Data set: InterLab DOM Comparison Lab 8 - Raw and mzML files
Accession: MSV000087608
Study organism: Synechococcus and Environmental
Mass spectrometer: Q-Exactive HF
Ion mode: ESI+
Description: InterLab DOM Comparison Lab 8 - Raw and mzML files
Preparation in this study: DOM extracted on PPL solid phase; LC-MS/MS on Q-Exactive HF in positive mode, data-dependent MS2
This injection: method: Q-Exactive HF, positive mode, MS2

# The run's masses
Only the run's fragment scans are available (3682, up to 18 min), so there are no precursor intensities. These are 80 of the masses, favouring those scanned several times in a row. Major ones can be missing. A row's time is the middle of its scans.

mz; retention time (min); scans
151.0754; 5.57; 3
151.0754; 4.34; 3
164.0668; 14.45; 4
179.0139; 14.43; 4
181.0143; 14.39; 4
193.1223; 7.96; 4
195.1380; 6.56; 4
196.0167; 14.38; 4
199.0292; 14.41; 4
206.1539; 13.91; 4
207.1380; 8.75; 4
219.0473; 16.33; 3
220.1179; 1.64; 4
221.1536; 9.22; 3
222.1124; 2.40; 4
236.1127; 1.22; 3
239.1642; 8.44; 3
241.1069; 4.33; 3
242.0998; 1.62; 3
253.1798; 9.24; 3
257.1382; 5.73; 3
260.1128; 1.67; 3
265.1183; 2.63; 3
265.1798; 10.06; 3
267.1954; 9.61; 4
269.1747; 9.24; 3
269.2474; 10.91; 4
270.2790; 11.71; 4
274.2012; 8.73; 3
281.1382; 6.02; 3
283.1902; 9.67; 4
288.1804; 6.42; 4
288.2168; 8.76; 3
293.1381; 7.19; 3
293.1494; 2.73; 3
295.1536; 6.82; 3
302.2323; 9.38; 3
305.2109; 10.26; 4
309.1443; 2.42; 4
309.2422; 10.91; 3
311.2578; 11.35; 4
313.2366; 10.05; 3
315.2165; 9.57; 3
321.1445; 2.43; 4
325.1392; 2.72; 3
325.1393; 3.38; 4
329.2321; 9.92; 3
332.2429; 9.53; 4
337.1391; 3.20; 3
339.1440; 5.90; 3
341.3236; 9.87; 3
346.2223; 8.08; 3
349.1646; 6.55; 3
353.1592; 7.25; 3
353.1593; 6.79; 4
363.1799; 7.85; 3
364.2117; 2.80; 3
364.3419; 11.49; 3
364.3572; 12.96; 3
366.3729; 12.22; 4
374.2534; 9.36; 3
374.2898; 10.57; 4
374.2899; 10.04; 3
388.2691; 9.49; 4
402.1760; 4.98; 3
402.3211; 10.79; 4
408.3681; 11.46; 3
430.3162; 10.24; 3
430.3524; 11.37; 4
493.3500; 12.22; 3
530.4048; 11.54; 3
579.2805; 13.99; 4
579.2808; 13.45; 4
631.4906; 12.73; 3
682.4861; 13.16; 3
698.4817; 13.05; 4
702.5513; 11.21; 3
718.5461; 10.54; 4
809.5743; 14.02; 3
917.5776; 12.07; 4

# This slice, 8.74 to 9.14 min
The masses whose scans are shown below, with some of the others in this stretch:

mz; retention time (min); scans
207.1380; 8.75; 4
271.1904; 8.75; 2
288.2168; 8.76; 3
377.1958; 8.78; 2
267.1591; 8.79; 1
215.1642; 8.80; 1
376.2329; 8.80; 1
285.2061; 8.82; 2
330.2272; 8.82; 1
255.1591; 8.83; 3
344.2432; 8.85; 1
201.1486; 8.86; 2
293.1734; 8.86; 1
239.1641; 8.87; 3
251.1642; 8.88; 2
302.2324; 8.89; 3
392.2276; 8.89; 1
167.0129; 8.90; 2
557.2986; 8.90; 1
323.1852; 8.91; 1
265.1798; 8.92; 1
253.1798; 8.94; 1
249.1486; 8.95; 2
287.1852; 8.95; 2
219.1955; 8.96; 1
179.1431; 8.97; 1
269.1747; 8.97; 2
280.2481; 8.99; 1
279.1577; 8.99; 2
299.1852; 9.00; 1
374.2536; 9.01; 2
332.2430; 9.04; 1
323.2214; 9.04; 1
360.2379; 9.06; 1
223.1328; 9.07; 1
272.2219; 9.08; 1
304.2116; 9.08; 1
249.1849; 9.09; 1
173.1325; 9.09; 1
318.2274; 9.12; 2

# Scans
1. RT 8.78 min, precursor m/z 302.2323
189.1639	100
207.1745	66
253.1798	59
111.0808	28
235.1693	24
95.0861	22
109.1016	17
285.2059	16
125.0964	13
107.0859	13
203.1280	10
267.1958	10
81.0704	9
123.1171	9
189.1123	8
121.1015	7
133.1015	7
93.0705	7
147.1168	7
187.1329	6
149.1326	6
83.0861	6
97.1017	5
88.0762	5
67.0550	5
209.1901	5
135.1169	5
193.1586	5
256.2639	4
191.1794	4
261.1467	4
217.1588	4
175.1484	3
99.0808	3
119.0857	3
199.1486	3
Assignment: Composition C16H32NO4+; not identified further.
Fragment ions:
  285.2059 C16H29O4+
  267.1958 C16H27O3+
  253.1798 C15H25O3+
  235.1693 C15H23O2+
  209.1901 C14H25O+
  207.1745 C14H23O+
  203.1280 C10H19O4+
  193.1586 C13H21O+
  191.1794 C14H23+
  189.1639 C14H21+
  189.1123 C9H17O4+
  187.1329 C10H19O3+
  149.1326 C11H17+
  147.1168 C11H15+
  135.1169 C10H15+
  133.1015 C10H13+
  125.0964 C8H13O+
  123.1171 C9H15+
  121.1015 C9H13+
  111.0808 C7H11O+
  109.1016 C8H13+
  107.0859 C8H11+
  97.1017 C7H13+
  95.0861 C7H11+
  93.0705 C7H9+
  83.0861 C6H11+
  81.0704 C6H9+
  67.0550 C5H7+

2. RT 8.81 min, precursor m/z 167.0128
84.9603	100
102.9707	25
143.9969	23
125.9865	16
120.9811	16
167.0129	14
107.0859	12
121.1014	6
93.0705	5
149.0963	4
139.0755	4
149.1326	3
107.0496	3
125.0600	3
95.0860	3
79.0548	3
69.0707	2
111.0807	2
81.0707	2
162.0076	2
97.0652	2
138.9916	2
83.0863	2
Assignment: Reads as inorganic or metal-containing ion.

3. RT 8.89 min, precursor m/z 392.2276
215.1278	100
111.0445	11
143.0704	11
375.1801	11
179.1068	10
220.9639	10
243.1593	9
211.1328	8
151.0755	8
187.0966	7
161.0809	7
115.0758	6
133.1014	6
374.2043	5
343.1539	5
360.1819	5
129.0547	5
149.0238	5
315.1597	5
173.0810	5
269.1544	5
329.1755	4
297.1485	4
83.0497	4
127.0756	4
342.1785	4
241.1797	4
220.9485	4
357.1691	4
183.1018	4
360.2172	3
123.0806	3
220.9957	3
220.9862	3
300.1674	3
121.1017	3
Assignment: Likely formula C18H30O8 ([M+NH4]+, ion C18H34NO8+).
Fragment ions:
  243.1593 C13H23O4+
  215.1278 C11H19O4+
  211.1328 C12H19O3+
  187.0966 C9H15O4+
  179.1068 C11H15O2+
  173.0810 C8H13O4+
  161.0809 C7H13O4+
  151.0755 C9H11O2+
  149.0238 C8H5O3+
  143.0704 C7H11O3+
  133.1014 C10H13+
  129.0547 C6H9O3+
  115.0758 C6H11O2+
  111.0445 C6H7O2+
  83.0497 C5H7O+

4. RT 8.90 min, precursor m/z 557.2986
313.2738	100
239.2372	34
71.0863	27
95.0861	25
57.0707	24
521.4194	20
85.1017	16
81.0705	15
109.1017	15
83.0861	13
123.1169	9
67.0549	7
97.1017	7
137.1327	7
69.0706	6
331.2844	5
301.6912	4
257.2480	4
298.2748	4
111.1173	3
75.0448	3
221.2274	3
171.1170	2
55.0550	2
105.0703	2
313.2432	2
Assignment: Likely the lipid SQMG 16:0 (C25H48O11S, [M+H]+).
Fragment ions:
  331.2844 C19H39O4+
  313.2738 C19H37O3+
  257.2480 C16H33O2+
  239.2372 C16H31O+
  137.1327 C10H17+
  123.1169 C9H15+
  109.1017 C8H13+
  97.1017 C7H13+
  95.0861 C7H11+
  85.1017 C6H13+
  83.0861 C6H11+
  81.0705 C6H9+
  71.0863 C5H11+
  69.0706 C5H9+
  67.0549 C5H7+
  57.0707 C4H9+

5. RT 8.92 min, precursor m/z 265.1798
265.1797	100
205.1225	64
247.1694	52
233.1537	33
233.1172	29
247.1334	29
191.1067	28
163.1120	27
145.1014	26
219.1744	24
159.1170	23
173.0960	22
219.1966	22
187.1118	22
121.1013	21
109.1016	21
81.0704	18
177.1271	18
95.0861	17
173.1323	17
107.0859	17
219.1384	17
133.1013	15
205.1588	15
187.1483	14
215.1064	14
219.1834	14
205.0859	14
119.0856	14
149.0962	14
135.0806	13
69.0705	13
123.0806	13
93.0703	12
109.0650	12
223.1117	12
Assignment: Composition C16H25O3+; not identified further.
Fragment ions:
  265.1797 C16H25O3+ (precursor)
  247.1694 C16H23O2+
  233.1537 C15H21O2+
  219.1744 C15H23O+
  219.1384 C14H19O2+
  205.1588 C14H21O+
  205.1225 C13H17O2+
  191.1067 C12H15O2+
  187.1483 C14H19+
  187.1118 C13H15O+
  177.1271 C12H17O+
  173.1323 C13H17+
  163.1120 C11H15O+
  159.1170 C12H15+
  149.0962 C10H13O+
  145.1014 C11H13+
  135.0806 C9H11O+
  133.1013 C10H13+
  123.0806 C8H11O+
  121.1013 C9H13+
  119.0856 C9H11+
  109.1016 C8H13+
  109.0650 C7H9O+
  107.0859 C8H11+
  95.0861 C7H11+
  93.0703 C7H9+
  81.0704 C6H9+
  69.0705 C5H9+

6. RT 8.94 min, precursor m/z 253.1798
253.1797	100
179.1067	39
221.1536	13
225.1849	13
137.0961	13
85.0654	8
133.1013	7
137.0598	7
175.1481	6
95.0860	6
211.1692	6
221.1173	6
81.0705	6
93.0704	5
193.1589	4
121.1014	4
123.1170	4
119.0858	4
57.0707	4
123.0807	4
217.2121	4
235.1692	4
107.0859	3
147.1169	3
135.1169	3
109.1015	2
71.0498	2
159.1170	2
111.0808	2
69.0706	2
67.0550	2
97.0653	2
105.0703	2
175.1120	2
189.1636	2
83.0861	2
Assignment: Composition C15H25O3+; not identified further.
Fragment ions:
  253.1797 C15H25O3+ (precursor)
  235.1692 C15H23O2+
  225.1849 C14H25O2+
  221.1536 C14H21O2+
  211.1692 C13H23O2+
  193.1589 C13H21O+
  189.1636 C14H21+
  179.1067 C11H15O2+
  175.1481 C13H19+
  175.1120 C12H15O+
  159.1170 C12H15+
  147.1169 C11H15+
  137.0961 C9H13O+
  137.0598 C8H9O2+
  135.1169 C10H15+
  133.1013 C10H13+
  123.1170 C9H15+
  123.0807 C8H11O+
  121.1014 C9H13+
  119.0858 C9H11+
  111.0808 C7H11O+
  109.1015 C8H13+
  107.0859 C8H11+
  105.0703 C8H9+
  97.0653 C6H9O+
  95.0860 C7H11+
  93.0704 C7H9+
  85.0654 C5H9O+
  83.0861 C6H11+
  81.0705 C6H9+
  71.0498 C4H7O+
  69.0706 C5H9+
  67.0550 C5H7+
  57.0707 C4H9+

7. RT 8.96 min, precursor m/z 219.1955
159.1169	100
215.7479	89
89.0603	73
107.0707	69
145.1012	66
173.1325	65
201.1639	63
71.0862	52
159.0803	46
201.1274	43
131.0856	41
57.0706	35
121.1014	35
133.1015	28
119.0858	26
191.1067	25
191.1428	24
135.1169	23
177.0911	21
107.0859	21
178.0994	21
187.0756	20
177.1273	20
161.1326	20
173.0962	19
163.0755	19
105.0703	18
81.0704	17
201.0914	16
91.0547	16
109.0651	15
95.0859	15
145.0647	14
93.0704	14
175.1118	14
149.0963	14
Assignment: Likely formula C12H26O3 ([M+H]+, ion C12H27O3+).

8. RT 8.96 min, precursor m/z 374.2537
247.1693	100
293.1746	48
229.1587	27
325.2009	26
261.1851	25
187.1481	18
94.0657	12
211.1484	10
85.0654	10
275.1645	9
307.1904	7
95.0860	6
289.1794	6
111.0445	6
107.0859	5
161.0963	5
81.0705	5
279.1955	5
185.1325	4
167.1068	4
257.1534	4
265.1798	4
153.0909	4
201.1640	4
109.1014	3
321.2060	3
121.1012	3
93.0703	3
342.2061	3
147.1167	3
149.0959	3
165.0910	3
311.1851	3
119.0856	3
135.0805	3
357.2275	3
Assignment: Composition C19H36NO6+; not identified further.
Fragment ions:
  325.2009 C18H29O5+
  307.1904 C18H27O4+
  293.1746 C17H25O4+
  279.1955 C17H27O3+
  275.1645 C17H23O3+
  261.1851 C17H25O2+
  247.1693 C16H23O2+
  229.1587 C16H21O+
  211.1484 C16H19+
  187.1481 C14H19+
  185.1325 C14H17+
  161.0963 C11H13O+
  111.0445 C6H7O2+
  107.0859 C8H11+
  95.0860 C7H11+
  85.0654 C5H9O+
  81.0705 C6H9+

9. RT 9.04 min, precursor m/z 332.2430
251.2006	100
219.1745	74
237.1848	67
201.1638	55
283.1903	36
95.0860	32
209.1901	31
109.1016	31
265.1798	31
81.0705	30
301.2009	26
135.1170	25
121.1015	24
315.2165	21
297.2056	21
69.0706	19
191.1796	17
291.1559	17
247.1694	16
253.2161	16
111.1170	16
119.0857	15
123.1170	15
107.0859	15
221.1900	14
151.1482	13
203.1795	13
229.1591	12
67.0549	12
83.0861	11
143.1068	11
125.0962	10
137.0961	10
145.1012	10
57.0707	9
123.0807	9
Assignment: Composition C17H34NO5+; not identified further.
Fragment ions:
  315.2165 C17H31O5+
  301.2009 C16H29O5+
  283.1903 C16H27O4+
  265.1798 C16H25O3+
  253.2161 C16H29O2+
  251.2006 C16H27O2+
  247.1694 C16H23O2+
  237.1848 C15H25O2+
  229.1591 C16H21O+
  221.1900 C15H25O+
  219.1745 C15H23O+
  209.1901 C14H25O+
  203.1795 C15H23+
  201.1638 C15H21+
  191.1796 C14H23+
  151.1482 C11H19+
  145.1012 C11H13+
  143.1068 C8H15O2+
  137.0961 C9H13O+
  135.1170 C10H15+
  125.0962 C8H13O+
  123.1170 C9H15+
  123.0807 C8H11O+
  121.1015 C9H13+
  119.0857 C9H11+
  111.1170 C8H15+
  109.1016 C8H13+
  107.0859 C8H11+
  95.0860 C7H11+
  83.0861 C6H11+
  81.0705 C6H9+
  69.0706 C5H9+
  67.0549 C5H7+
  57.0707 C4H9+

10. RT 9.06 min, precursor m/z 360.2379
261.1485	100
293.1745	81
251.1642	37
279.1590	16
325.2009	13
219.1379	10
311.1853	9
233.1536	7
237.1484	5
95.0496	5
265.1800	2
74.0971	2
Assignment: Likely formula C18H30O6 ([M+NH4]+, ion C18H34NO6+).
Fragment ions:
  325.2009 C18H29O5+
  311.1853 C17H27O5+
  293.1745 C17H25O4+
  279.1590 C16H23O4+
  261.1485 C16H21O3+
  251.1642 C15H23O3+
  233.1536 C15H21O2+
  95.0496 C6H7O+

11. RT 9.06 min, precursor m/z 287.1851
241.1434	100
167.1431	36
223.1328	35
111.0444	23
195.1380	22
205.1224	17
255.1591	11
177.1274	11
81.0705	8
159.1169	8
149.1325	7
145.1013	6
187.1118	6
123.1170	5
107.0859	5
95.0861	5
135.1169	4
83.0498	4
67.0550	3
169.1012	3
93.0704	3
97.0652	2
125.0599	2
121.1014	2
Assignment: Likely formula C15H26O5 ([M+H]+, ion C15H27O5+).
Fragment ions:
  255.1591 C14H23O4+
  241.1434 C13H21O4+
  223.1328 C13H19O3+
  205.1224 C13H17O2+
  195.1380 C12H19O2+
  187.1118 C13H15O+
  177.1274 C12H17O+
  167.1431 C11H19O+
  159.1169 C12H15+
  149.1325 C11H17+
  145.1013 C11H13+
  135.1169 C10H15+
  123.1170 C9H15+
  111.0444 C6H7O2+
  107.0859 C8H11+
  95.0861 C7H11+
  81.0705 C6H9+

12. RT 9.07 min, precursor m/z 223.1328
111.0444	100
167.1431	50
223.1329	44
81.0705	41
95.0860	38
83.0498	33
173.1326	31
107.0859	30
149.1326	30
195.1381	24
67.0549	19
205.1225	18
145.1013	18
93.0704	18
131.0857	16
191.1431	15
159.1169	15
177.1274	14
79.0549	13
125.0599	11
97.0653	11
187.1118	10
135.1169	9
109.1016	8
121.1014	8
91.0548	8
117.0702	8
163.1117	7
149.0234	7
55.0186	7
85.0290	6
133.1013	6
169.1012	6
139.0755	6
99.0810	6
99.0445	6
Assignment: Composition C13H19O3+; not identified further. Possibly formed in the source.
Fragment ions:
  223.1329 C13H19O3+ (precursor)
  205.1225 C13H17O2+
  195.1381 C12H19O2+
  187.1118 C13H15O+
  177.1274 C12H17O+
  169.1012 C13H13+
  167.1431 C11H19O+
  163.1117 C11H15O+
  159.1169 C12H15+
  149.1326 C11H17+
  145.1013 C11H13+
  139.0755 C8H11O2+
  135.1169 C10H15+
  133.1013 C10H13+
  131.0857 C10H11+
  125.0599 C7H9O2+
  121.1014 C9H13+
  117.0702 C9H9+
  111.0444 C6H7O2+
  109.1016 C8H13+
  107.0859 C8H11+
  99.0810 C6H11O+
  99.0445 C5H7O2+
  97.0653 C6H9O+
  95.0860 C7H11+
  93.0704 C7H9+
  91.0548 C7H7+
  85.0290 C4H5O2+
  83.0498 C5H7O+
  81.0705 C6H9+
  79.0549 C6H7+
  67.0549 C5H7+
  55.0186 C3H3O+

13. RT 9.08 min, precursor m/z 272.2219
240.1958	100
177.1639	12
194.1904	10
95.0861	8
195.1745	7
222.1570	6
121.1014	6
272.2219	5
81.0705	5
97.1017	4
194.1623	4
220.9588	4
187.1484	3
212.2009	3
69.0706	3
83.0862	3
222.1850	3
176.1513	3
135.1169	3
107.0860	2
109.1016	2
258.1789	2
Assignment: Likely formula C15H29NO3 ([M+H]+, ion C15H30NO3+).
Fragment ions:
  272.2219 C15H30NO3+ (precursor)
  240.1958 C14H26NO2+
  195.1745 C13H23O+
  194.1904 C13H24N+
  177.1639 C13H21+
  121.1014 C9H13+
  97.1017 C7H13+
  95.0861 C7H11+
  81.0705 C6H9+

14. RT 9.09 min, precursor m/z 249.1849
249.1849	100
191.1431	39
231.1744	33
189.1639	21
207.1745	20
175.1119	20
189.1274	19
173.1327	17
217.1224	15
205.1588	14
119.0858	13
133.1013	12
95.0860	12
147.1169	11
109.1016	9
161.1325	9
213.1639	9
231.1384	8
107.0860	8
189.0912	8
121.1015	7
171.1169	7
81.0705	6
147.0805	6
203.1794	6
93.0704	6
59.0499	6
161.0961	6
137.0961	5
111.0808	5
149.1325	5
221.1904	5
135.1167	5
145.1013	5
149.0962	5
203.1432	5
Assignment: Composition C16H25O2+; not identified further.
Fragment ions:
  249.1849 C16H25O2+ (precursor)
  231.1744 C16H23O+
  221.1904 C15H25O+
  213.1639 C16H21+
  207.1745 C14H23O+
  205.1588 C14H21O+
  203.1794 C15H23+
  203.1432 C14H19O+
  191.1431 C13H19O+
  189.1639 C14H21+
  189.1274 C13H17O+
  175.1119 C12H15O+
  173.1327 C13H17+
  171.1169 C13H15+
  161.1325 C12H17+
  161.0961 C11H13O+
  149.1325 C11H17+
  149.0962 C10H13O+
  147.1169 C11H15+
  147.0805 C10H11O+
  145.1013 C11H13+
  137.0961 C9H13O+
  135.1167 C10H15+
  133.1013 C10H13+
  121.1015 C9H13+
  119.0858 C9H11+
  111.0808 C7H11O+
  109.1016 C8H13+
  107.0860 C8H11+
  95.0860 C7H11+
  93.0704 C7H9+
  81.0705 C6H9+
  59.0499 C3H7O+

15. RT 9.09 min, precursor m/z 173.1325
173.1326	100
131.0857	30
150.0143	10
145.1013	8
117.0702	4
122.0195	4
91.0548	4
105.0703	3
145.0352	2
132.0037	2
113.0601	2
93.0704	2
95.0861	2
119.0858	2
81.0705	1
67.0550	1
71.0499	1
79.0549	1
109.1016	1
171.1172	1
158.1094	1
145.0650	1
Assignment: Composition C13H17+; not identified further.
Fragment ions:
  173.1326 C13H17+ (precursor)
  145.1013 C11H13+
  131.0857 C10H11+
  119.0858 C9H11+
  117.0702 C9H9+
  105.0703 C8H9+
  95.0861 C7H11+
  93.0704 C7H9+
  91.0548 C7H7+
  81.0705 C6H9+
  67.0550 C5H7+

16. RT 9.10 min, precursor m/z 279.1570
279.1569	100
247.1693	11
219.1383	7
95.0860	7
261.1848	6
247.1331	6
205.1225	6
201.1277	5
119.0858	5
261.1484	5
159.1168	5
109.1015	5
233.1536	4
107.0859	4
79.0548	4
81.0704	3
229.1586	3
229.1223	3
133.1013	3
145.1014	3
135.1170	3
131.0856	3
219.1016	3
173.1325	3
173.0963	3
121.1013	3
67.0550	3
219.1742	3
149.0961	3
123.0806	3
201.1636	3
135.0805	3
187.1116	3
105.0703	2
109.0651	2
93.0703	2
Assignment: Fragments with one fitting formula: 135.1170 C10H15+, 123.0806 C8H11O+, 121.1013 C9H13+, 109.1015 C8H13+, 109.0651 C7H9O+, 107.0859 C8H11+, 95.0860 C7H11+, 93.0703 C7H9+, 81.0704 C6H9+, 79.0548 C6H7+. Candidate ion formulas, none certain: C10H24N4O3P+ 0.22. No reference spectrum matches.

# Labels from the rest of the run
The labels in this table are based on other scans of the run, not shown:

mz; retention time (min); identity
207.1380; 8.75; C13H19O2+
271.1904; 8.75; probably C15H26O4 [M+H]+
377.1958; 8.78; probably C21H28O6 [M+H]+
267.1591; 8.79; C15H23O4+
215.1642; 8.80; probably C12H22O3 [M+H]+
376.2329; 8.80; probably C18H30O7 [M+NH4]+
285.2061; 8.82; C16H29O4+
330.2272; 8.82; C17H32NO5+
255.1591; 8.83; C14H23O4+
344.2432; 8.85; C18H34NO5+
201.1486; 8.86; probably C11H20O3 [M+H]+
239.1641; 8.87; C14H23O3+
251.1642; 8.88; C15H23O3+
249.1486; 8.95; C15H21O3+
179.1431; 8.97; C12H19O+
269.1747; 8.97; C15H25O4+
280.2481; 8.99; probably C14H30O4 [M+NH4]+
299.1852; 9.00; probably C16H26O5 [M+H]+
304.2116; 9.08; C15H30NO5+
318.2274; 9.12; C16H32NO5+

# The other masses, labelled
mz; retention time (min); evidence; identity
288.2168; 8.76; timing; probably [M+NH4]+ of the molecule that gives 271.1904 (C15H26O4)
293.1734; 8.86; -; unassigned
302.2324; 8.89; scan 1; C16H32NO4+
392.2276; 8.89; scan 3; probably C18H30O8 [M+NH4]+
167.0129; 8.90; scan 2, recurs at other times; probably an inorganic or metal-containing ion (perhaps background, or a peak's tail)
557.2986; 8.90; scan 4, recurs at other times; likely SQMG 16:0, C25H48O11S [M+H]+ (perhaps background, or a peak's tail)
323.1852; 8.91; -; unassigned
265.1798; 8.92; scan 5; C16H25O3+
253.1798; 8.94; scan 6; C15H25O3+
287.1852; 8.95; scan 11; probably C15H26O5 [M+H]+
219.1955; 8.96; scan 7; probably C12H26O3 [M+H]+
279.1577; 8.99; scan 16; unassigned
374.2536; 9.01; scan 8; C19H36NO6+
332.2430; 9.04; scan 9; C17H34NO5+
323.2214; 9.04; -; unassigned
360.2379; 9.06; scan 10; probably C18H30O6 [M+NH4]+
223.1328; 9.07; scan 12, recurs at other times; C13H19O3+ (perhaps background, or a peak's tail)
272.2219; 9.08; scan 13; probably C15H29NO3 [M+H]+
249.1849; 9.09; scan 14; C16H25O2+, in a PEG-type series, so probably a contaminant
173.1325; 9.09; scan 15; C13H17+

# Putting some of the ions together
- At 8.75 min, 2 masses probably come from one molecule, C15H26O4: 271.1904 [M+H]+ and 288.2168 [M+NH4]+.